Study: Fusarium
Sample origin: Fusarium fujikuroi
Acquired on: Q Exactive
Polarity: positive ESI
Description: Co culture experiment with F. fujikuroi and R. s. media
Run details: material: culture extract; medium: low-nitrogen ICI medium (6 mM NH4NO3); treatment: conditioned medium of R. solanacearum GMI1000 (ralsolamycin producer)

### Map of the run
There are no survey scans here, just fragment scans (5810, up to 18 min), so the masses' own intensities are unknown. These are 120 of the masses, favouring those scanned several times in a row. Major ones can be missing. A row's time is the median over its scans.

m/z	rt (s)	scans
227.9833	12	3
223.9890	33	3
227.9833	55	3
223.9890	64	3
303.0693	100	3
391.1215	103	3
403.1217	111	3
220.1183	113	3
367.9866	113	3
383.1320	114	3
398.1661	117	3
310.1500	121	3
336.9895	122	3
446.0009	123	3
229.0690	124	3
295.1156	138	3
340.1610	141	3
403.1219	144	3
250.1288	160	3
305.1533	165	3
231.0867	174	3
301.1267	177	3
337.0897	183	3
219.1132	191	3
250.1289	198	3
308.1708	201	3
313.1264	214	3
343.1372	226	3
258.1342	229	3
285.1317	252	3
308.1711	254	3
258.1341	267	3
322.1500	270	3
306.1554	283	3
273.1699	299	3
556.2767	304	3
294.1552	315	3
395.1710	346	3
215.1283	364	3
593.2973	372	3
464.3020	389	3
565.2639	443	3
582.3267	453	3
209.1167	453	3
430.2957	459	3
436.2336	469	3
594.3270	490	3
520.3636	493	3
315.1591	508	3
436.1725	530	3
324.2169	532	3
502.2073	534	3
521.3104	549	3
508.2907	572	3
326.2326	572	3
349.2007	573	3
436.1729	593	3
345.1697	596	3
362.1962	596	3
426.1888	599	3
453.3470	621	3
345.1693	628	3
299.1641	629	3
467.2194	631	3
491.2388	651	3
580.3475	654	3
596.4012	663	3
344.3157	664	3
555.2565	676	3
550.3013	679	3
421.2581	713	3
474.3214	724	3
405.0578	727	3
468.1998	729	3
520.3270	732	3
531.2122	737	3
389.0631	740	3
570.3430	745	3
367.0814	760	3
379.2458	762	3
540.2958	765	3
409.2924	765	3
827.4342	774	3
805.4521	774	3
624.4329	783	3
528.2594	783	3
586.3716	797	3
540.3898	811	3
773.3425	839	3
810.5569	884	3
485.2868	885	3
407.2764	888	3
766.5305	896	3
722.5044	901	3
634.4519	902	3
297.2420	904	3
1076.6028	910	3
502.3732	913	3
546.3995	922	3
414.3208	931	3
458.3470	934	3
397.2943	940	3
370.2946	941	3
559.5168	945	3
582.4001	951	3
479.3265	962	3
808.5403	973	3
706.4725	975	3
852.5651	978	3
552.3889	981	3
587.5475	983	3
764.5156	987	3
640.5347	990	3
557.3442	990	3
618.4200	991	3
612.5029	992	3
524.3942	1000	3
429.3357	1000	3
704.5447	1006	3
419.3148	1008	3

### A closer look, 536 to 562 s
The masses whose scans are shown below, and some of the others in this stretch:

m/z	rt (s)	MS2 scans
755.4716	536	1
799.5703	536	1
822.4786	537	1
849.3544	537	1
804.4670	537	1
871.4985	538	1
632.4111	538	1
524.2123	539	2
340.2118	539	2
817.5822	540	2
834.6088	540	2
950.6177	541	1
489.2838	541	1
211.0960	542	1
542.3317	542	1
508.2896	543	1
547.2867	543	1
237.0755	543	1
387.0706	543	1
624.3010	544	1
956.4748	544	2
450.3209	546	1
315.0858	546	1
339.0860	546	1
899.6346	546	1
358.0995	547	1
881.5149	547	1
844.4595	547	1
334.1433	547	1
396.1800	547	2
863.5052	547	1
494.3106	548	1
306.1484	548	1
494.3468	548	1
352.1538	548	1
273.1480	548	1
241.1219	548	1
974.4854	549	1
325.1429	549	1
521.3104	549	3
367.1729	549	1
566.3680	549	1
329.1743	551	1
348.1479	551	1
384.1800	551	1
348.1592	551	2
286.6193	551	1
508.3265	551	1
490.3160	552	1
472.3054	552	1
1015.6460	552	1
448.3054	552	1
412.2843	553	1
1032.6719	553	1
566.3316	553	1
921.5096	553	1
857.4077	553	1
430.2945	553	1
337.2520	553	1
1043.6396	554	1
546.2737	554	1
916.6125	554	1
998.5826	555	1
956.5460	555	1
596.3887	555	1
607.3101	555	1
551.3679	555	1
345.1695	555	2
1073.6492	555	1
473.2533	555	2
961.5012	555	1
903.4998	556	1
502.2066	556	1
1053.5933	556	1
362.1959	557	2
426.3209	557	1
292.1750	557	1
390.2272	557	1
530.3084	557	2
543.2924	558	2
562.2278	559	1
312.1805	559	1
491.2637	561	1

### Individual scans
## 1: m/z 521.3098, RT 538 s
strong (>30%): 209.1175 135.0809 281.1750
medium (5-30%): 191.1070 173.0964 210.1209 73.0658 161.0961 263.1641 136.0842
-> Ion formula probably C29H45O8+. Likely class: Benzene and substituted derivatives.
Peak assignments: 73.0658 C4H9O+; 161.0961 C11H13O+; 173.0964 C12H13O+; 191.1070 C12H15O2+; 209.1175 C12H17O3+; 263.1641 C16H23O3+; 281.1750 C16H25O4+

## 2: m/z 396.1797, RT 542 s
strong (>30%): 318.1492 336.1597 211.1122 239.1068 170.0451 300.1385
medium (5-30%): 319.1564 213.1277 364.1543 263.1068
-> C23H26NO5+; most likely C23H25NO5 as [M+H]+. No structure assigned.
Peak assignments: 170.0451 C7H8NO4+; 211.1122 C15H15O+; 213.1277 C15H17O+; 239.1068 C16H15O2+; 263.1068 C18H15O2+; 300.1385 C21H18NO+; 318.1492 C21H20NO2+ loss of C2H6O3; 319.1564 C18H23O5+ loss of C5H3N; 336.1597 C21H22NO3+ loss of C2H4O2; 364.1543 C22H22NO4+ loss of CH4O

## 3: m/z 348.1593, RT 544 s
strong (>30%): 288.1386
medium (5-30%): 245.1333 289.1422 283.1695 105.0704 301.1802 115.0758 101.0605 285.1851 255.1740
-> Ion formula probably C22H22NO3+.
Peak assignments: 101.0605 C5H9O2+; 105.0704 C8H9+; 115.0758 C6H11O2+; 245.1333 C19H17+; 288.1386 C20H18NO+ loss of C2H4O2

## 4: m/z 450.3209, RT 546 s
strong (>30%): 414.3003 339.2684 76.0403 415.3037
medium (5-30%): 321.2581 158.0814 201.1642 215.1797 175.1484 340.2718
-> Formula C26H43NO5, ion [M+H]+. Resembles Glycoursodeoxycholic acid (CC(CCC(=O)NCC(=O)O)C1CCC2C3C(O)CC4CC(O)CCC4(C)C3CCC12C) but not peak for peak; possibly an isomer. The isomer glycodeoxycholic acid (CC(CCC(=O)NCC(=O)O)C1CCC2C3CCC4CC(O)CCC4(C)C3CC(O)C12C) fits about as well. (Lipids and lipid-like molecules / Steroids and steroid derivatives).
Peak assignments: 76.0403 C2H6NO2+; 158.0814 C7H12NO3+; 175.1484 C13H19+; 201.1642 C15H21+; 215.1797 C16H23+; 321.2581 C24H33+; 339.2684 C24H35O+; 414.3003 C26H40NO3+ loss of 2 H2O

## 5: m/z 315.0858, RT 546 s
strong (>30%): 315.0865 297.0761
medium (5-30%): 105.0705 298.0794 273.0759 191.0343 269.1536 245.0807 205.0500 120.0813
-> Composition C17H15O6+; not identified further.
Peak assignments: 105.0705 C8H9+; 191.0343 C10H7O4+; 205.0500 C11H9O4+; 245.0807 C14H13O4+ loss of C3H2O2; 273.0759 C15H13O5+ loss of C2H2O; 297.0761 C17H13O5+ loss of H2O; 315.0865 C17H15O6+ (precursor)

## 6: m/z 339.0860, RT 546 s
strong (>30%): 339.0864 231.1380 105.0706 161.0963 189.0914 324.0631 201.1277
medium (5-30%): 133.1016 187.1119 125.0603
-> Ion formula probably C19H15O6+. Another ion of the same compound would help confirm this.

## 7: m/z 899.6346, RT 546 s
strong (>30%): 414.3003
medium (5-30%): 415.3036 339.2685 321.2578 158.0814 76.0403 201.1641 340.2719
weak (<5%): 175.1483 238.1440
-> Comes out with scan 4, and together they fit one molecule, C26H43NO5, as [M+H]+ there and [2M+H]+ here. The ion is then C52H87N2O10+.
Peak assignments: 76.0403 C2H6NO2+; 158.0814 C7H12NO3+; 175.1483 C13H19+; 201.1641 C15H21+; 238.1440 C13H20NO3+; 321.2578 C24H33+; 339.2685 C24H35O+; 414.3003 C26H40NO3+

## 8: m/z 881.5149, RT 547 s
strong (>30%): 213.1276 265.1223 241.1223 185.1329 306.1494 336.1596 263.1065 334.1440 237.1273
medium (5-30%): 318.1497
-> No confident formula. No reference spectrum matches.

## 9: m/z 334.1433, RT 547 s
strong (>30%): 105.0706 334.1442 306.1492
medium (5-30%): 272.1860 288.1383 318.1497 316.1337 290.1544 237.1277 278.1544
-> Composition C21H20NO3+; not identified further.
Peak assignments: 105.0706 C8H9+; 237.1277 C17H17O+ loss of C4H3NO2; 278.1544 C19H20NO+ loss of C2O2; 288.1383 C20H18NO+ loss of CH2O2; 290.1544 C20H20NO+ loss of CO2; 306.1492 C20H20NO2+ loss of CO; 316.1337 C21H18NO2+ loss of H2O; 334.1442 C21H20NO3+ (precursor)

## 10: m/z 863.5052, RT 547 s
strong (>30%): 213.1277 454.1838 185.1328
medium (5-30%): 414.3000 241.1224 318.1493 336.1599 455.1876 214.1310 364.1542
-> No confident formula. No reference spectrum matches.

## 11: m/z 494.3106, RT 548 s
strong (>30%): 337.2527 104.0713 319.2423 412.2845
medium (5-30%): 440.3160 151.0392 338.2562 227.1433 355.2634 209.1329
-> C27H44NO7+; most likely C27H43NO7 as [M+H]+. No structure assigned. Likely class: Steroids and steroid derivatives.
Peak assignments: 104.0713 C4H10NO2+; 151.0392 C8H7O3+; 209.1329 C16H17+; 227.1433 C16H19O+; 319.2423 C24H31+; 337.2527 C24H33O+; 355.2634 C24H35O2+; 412.2845 C26H38NO3+; 440.3160 C25H44O6+•
Candidates for C27H43NO7 [M+H]+, with the chance of each: CC(CCC(=O)NCC(=O)O)C1CCC2C3C(O)CC4CC(OC=O)CCC4(C)C3CC(O)C12C (in silico) (0.07); CC(CCC(=O)NCC(=O)O)C1CCC2C3C(OC=O)CC4CC(O)CCC4(C)C3CC(O)C12C (in silico) (0.03); none of these (0.90)

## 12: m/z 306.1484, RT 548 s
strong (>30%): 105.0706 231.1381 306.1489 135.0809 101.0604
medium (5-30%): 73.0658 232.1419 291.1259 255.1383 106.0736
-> Ion formula probably C20H20NO2+. May be an in-source fragment.
Peak assignments: 73.0658 C4H9O+; 101.0604 C5H9O2+; 105.0706 C8H9+; 291.1259 C19H17NO2+•; 306.1489 C20H20NO2+ (precursor)

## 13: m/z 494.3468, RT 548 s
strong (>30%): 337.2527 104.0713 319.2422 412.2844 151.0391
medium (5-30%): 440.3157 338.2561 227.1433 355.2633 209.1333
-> Composition C28H48NO6+; not identified further. Likely class: Steroids and steroid derivatives.
Peak assignments: 104.0713 C4H10NO2+; 151.0391 C8H7O3+; 209.1333 C16H17+; 227.1433 C16H19O+; 412.2844 C26H38NO3+; 440.3157 C28H42NO3+ loss of 3 H2O

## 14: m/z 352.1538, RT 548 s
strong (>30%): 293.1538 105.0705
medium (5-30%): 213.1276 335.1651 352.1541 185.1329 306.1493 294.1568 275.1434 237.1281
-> Composition C21H22NO4+; not identified further.
Peak assignments: 105.0705 C8H9+; 185.1329 C14H17+; 213.1276 C15H17O+; 237.1281 C17H17O+; 275.1434 C20H19O+ loss of CH3NO3; 293.1538 C20H21O2+ loss of CHNO2; 306.1493 C20H20NO2+ loss of CH2O2; 352.1541 C21H22NO4+ (precursor)

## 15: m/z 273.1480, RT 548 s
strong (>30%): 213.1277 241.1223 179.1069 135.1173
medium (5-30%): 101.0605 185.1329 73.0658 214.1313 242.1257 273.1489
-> C17H21O3+; most likely C17H20O3 as [M+H]+. No structure assigned.
Peak assignments: 73.0658 C4H9O+; 101.0605 C5H9O2+; 135.1173 C10H15+; 179.1069 C11H15O2+ loss of C6H6O; 185.1329 C14H17+ loss of C3H4O3; 213.1277 C15H17O+ loss of C2H4O2; 241.1223 C16H17O2+ loss of CH4O; 273.1489 C17H21O3+ (precursor)

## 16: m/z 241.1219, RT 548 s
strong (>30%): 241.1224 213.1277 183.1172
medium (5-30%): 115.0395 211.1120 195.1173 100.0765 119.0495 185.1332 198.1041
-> Composition C16H17O2+; not identified further.
Peak assignments: 119.0495 C8H7O+; 183.1172 C14H15+ loss of C2H2O2; 185.1332 C14H17+ loss of C2O2; 195.1173 C15H15+ loss of CH2O2; 198.1041 C14H14O+•; 211.1120 C15H15O+ loss of CH2O; 213.1277 C15H17O+ loss of CO; 241.1224 C16H17O2+ (precursor)

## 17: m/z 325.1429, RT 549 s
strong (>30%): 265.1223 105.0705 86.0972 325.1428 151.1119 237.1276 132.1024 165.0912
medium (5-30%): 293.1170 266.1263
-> Losses from the precursor: CH4O to 293.1170, C2H4O2 to 265.1223. By mass alone: 132.1024 C6H14NO2+, 105.0705 C8H9+, 86.0972 C5H12N+. Often a marker: 86.0972 (leucine or isoleucine immonium); isomers are possible. Tentative formulas, best first: C12H25N2O6S+ 0.10. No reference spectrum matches.

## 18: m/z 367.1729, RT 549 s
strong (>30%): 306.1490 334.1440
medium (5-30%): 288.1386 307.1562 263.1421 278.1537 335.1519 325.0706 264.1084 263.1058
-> No confident formula. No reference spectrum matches.

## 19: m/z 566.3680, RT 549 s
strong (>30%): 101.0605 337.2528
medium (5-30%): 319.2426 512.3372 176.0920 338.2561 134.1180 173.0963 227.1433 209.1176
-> C31H52NO8+; most likely C31H51NO8 as [M+H]+. No structure assigned. Likely class: Steroids and steroid derivatives.
Peak assignments: 101.0605 C5H9O2+; 134.1180 C6H16NO2+; 173.0963 C12H13O+; 176.0920 C7H14NO4+; 209.1176 C12H17O3+; 227.1433 C16H19O+; 512.3372 C31H46NO5+ loss of 3 H2O

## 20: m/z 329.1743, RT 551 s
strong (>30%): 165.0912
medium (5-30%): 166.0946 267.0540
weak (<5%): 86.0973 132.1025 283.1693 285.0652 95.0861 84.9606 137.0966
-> Composition C20H25O4+; not identified further.
Peak assignments: 165.0912 C10H13O2+

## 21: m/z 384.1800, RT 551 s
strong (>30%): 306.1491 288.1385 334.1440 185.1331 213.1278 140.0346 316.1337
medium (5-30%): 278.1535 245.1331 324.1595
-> C22H26NO5+; most likely C22H25NO5 as [M+H]+. No structure assigned.
Peak assignments: 140.0346 C6H6NO3+; 185.1331 C14H17+; 213.1278 C15H17O+; 245.1331 C19H17+; 278.1535 C19H20NO+; 288.1385 C20H18NO+; 306.1491 C20H20NO2+ loss of C2H6O3; 316.1337 C21H18NO2+; 324.1595 C20H22NO3+ loss of C2H4O2; 334.1440 C21H20NO3+

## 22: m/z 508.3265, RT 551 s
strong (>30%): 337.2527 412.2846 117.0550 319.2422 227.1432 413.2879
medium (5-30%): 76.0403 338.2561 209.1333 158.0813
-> C28H46NO7+; most likely C28H45NO7 as [M+H]+. No structure assigned. Likely class: Steroids and steroid derivatives.
Peak assignments: 76.0403 C2H6NO2+; 117.0550 C5H9O3+; 158.0813 C7H12NO3+; 209.1333 C16H17+; 227.1432 C16H19O+; 412.2846 C26H38NO3+

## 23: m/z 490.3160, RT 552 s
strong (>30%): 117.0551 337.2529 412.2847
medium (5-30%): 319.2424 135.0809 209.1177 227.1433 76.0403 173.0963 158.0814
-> Appears at about the same time as scan 22, and together they fit one molecule, C28H45NO7, as [M+H]+ there and [M+H-H2O]+ here. That would make the ion C28H44NO6+.
Peak assignments: 76.0403 C2H6NO2+; 117.0551 C5H9O3+; 158.0814 C7H12NO3+; 173.0963 C12H13O+; 209.1177 C12H17O3+; 227.1433 C16H19O+; 337.2529 C24H33O+; 412.2847 C26H38NO3+ loss of C2H6O3

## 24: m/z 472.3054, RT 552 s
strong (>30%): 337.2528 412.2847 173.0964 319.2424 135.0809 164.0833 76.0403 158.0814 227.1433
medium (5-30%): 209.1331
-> Appears at about the same time as scan 22, and the two masses fit one molecule, C28H45NO7, as [M+H]+ there and [M+H-2H2O]+ here. That would make the ion C28H42NO5+.
Peak assignments: 76.0403 C2H6NO2+; 158.0814 C7H12NO3+; 173.0964 C12H13O+; 209.1331 C16H17+; 227.1433 C16H19O+; 319.2424 C24H31+; 337.2528 C24H33O+; 412.2847 C26H38NO3+ loss of C2H4O2

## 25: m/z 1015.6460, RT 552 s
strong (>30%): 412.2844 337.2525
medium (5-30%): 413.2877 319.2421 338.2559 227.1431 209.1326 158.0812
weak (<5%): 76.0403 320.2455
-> Elutes with scan 22, and together they fit one molecule, C28H45NO7, as [M+H]+ there and [2M+H]+ here. So this ion is probably C56H91N2O14+.
Peak assignments: 76.0403 C2H6NO2+; 158.0812 C7H12NO3+; 209.1326 C16H17+; 227.1431 C16H19O+; 319.2421 C24H31+; 337.2525 C24H33O+; 412.2844 C26H38NO3+
Candidates for C28H45NO7 [2M+H]+, with the chance of each: CC(=O)OC1CCC2(C)C(C1)CC(O)C1C2CC(O)C2(C)C(C(C)CCC(=O)NCC(=O)O)CCC12 (in silico) (0.07); CC(=O)OC1CC2CC(O)CCC2(C)C2CC(O)C3(C)C(C(C)CCC(=O)NCC(=O)O)CCC3C12 (in silico) (0.05); CC(=O)OC1CC2C(C(O)CC3CC(O)CCC32C)C2CCC(C(C)CCC(=O)NCC(=O)O)C12C (in silico) (0.03); none of these (0.85)

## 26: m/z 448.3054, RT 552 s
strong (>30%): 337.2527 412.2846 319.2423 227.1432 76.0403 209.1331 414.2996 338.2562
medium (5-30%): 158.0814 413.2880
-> Composition C26H42NO5+; not identified further. Likely class: Steroids and steroid derivatives.
Peak assignments: 76.0403 C2H6NO2+; 158.0814 C7H12NO3+; 209.1331 C16H17+; 227.1432 C16H19O+; 319.2423 C24H31+; 337.2527 C24H33O+; 412.2846 C26H38NO3+ loss of 2 H2O

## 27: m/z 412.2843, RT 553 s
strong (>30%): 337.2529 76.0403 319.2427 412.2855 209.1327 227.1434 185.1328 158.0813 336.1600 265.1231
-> Composition C26H38NO3+; not identified further. May be an in-source fragment.
Peak assignments: 76.0403 C2H6NO2+; 158.0813 C7H12NO3+; 185.1328 C14H17+; 209.1327 C16H17+; 227.1434 C16H19O+; 319.2427 C24H31+ loss of C2H7NO3; 337.2529 C24H33O+ loss of C2H5NO2; 412.2855 C26H38NO3+ (precursor)

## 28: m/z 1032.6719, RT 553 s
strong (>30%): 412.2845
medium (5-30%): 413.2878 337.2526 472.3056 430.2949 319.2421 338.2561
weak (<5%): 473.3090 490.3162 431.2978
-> Comes out with scan 22, and the two masses fit one molecule, C28H45NO7, as [M+H]+ there and [2M+NH4]+ here. The ion is then C56H94N3O14+.
Peak assignments: 319.2421 C24H31+; 337.2526 C24H33O+; 412.2845 C26H38NO3+; 430.2949 C26H40NO4+

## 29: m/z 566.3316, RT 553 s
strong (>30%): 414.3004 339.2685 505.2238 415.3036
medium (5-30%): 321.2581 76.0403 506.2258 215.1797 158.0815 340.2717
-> C30H48NO9+; most likely C30H47NO9 as [M+H]+. No structure assigned.
Peak assignments: 76.0403 C2H6NO2+; 158.0815 C7H12NO3+; 215.1797 C16H23+; 321.2581 C24H33+; 339.2685 C24H35O+; 414.3004 C26H40NO3+

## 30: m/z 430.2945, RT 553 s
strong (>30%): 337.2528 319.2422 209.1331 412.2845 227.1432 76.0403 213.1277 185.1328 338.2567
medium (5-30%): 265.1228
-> Composition C26H40NO4+; not identified further. Likely class: Steroids and steroid derivatives.
Peak assignments: 76.0403 C2H6NO2+; 185.1328 C14H17+; 209.1331 C16H17+; 213.1277 C15H17O+; 227.1432 C16H19O+; 319.2422 C24H31+; 337.2528 C24H33O+ loss of C2H7NO3; 412.2845 C26H38NO3+ loss of H2O

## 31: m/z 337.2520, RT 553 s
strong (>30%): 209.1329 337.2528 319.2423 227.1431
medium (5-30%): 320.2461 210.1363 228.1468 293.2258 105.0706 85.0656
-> Ion formula probably C24H33O+.
Peak assignments: 85.0656 C5H9O+; 105.0706 C8H9+; 209.1329 C16H17+; 227.1431 C16H19O+; 293.2258 C22H29+ loss of C2H4O; 319.2423 C24H31+ loss of H2O; 337.2528 C24H33O+ (precursor)

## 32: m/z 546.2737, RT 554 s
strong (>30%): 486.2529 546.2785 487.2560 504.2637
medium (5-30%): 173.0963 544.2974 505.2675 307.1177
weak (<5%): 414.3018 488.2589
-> Losses from the precursor: C2H2O to 504.2637, C2H4O2 to 486.2529. No confident formula. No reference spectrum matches.

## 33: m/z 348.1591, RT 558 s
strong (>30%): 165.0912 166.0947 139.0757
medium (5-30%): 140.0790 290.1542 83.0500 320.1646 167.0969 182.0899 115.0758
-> Ion formula probably C22H22NO3+. Another ion of the same compound would help confirm this.
Peak assignments: 83.0500 C5H7O+; 115.0758 C6H11O2+; 139.0757 C8H11O2+; 165.0912 C10H13O2+; 290.1542 C20H20NO+ loss of C2H2O2; 320.1646 C21H22NO2+ loss of CO

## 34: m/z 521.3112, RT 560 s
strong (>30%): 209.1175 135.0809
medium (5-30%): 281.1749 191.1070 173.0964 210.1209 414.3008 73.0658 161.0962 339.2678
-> C29H45O8+; most likely C29H44O8 as [M+H]+. No structure assigned. Likely class: Benzene and substituted derivatives.
Peak assignments: 73.0658 C4H9O+; 161.0962 C11H13O+; 173.0964 C12H13O+; 191.1070 C12H15O2+; 209.1175 C12H17O3+; 281.1749 C16H25O4+; 339.2678 C24H35O+

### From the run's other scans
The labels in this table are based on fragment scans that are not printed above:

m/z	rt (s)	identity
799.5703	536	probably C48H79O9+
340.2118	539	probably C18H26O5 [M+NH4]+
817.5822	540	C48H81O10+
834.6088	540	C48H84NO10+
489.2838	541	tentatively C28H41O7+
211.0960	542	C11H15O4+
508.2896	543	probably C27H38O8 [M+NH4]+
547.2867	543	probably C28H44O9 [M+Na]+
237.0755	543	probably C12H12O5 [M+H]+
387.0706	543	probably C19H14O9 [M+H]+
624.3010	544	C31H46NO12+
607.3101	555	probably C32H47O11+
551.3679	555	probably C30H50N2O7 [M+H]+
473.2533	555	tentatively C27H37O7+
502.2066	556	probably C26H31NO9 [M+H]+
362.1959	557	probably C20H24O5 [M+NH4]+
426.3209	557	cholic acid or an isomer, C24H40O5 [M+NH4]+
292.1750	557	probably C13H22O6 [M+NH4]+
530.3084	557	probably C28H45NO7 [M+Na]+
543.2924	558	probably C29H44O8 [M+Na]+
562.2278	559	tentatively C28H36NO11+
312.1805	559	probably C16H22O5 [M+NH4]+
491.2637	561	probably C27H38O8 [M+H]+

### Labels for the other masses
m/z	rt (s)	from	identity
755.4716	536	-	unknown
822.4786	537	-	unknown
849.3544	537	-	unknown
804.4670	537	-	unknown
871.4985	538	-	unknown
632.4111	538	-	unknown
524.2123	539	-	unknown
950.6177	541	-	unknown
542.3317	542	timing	probably [M+NH4]+ of the molecule that gives 547.2867 (C28H44O9)
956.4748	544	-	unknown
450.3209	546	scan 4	tentatively Glycoursodeoxycholic acid or an isomer, C26H43NO5 [M+H]+
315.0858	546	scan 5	C17H15O6+
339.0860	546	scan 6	tentatively C19H15O6+
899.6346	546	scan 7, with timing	probably [2M+H]+ of the molecule that gives 450.3209 (tentatively Glycoursodeoxycholic acid or an isomer)
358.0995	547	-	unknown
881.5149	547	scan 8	unknown
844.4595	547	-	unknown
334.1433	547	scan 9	C21H20NO3+
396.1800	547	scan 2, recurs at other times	probably C23H25NO5 [M+H]+ (perhaps background, or a peak's tail)
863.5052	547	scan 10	unknown
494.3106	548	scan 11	probably C27H43NO7 [M+H]+
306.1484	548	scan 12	tentatively C20H20NO2+
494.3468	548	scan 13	C28H48NO6+
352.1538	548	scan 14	C21H22NO4+
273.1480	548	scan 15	probably C17H20O3 [M+H]+
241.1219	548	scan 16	C16H17O2+
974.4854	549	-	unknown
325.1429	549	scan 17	unknown
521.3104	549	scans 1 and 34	probably C29H44O8 [M+H]+
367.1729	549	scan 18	unknown
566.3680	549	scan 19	probably C31H51NO8 [M+H]+
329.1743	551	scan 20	C20H25O4+
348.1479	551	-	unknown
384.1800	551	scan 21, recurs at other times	probably C22H25NO5 [M+H]+ (perhaps background, or a peak's tail)
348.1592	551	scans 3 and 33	tentatively C22H22NO3+
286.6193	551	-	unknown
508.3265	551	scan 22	probably C28H45NO7 [M+H]+
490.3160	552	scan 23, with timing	probably [M+H-H2O]+ of the molecule that gives 508.3265 (C28H45NO7)
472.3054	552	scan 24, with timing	probably [M+H-2H2O]+ of the molecule that gives 508.3265 (C28H45NO7)
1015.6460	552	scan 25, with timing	probably [2M+H]+ of the molecule that gives 508.3265 (C28H45NO7)
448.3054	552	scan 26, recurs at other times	C26H42NO5+ (perhaps background, or a peak's tail)
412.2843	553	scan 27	probably C26H38NO3+
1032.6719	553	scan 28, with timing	probably [2M+NH4]+ of the molecule that gives 508.3265 (C28H45NO7)
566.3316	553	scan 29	probably C30H47NO9 [M+H]+
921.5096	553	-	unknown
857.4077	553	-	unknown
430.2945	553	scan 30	C26H40NO4+
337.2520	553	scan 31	tentatively C24H33O+
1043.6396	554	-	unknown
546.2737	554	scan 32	unknown
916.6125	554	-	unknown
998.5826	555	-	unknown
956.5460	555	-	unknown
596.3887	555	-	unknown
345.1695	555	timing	probably [M+H]+ of the molecule that gives 362.1959 (C20H24O5)
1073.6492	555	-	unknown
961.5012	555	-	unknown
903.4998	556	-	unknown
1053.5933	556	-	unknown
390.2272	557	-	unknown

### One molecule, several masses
- At 543 s, 2 masses probably come from one molecule, C28H44O9: 547.2867 [M+Na]+ and 542.3317 [M+NH4]+.
- At 546 s, 2 masses probably come from one molecule, tentatively Glycoursodeoxycholic acid or an isomer (C26H43NO5): 450.3209 [M+H]+ and 899.6346 [2M+H]+.
- At 551 s, 5 masses probably come from one molecule, C28H45NO7: 508.3265 [M+H]+, 490.3160 [M+H-H2O]+, 472.3054 [M+H-2H2O]+, 1015.6460 [2M+H]+ and 1032.6719 [2M+NH4]+.
- At 557 s, 2 masses probably come from one molecule, C20H24O5: 362.1959 [M+NH4]+ and 345.1695 [M+H]+.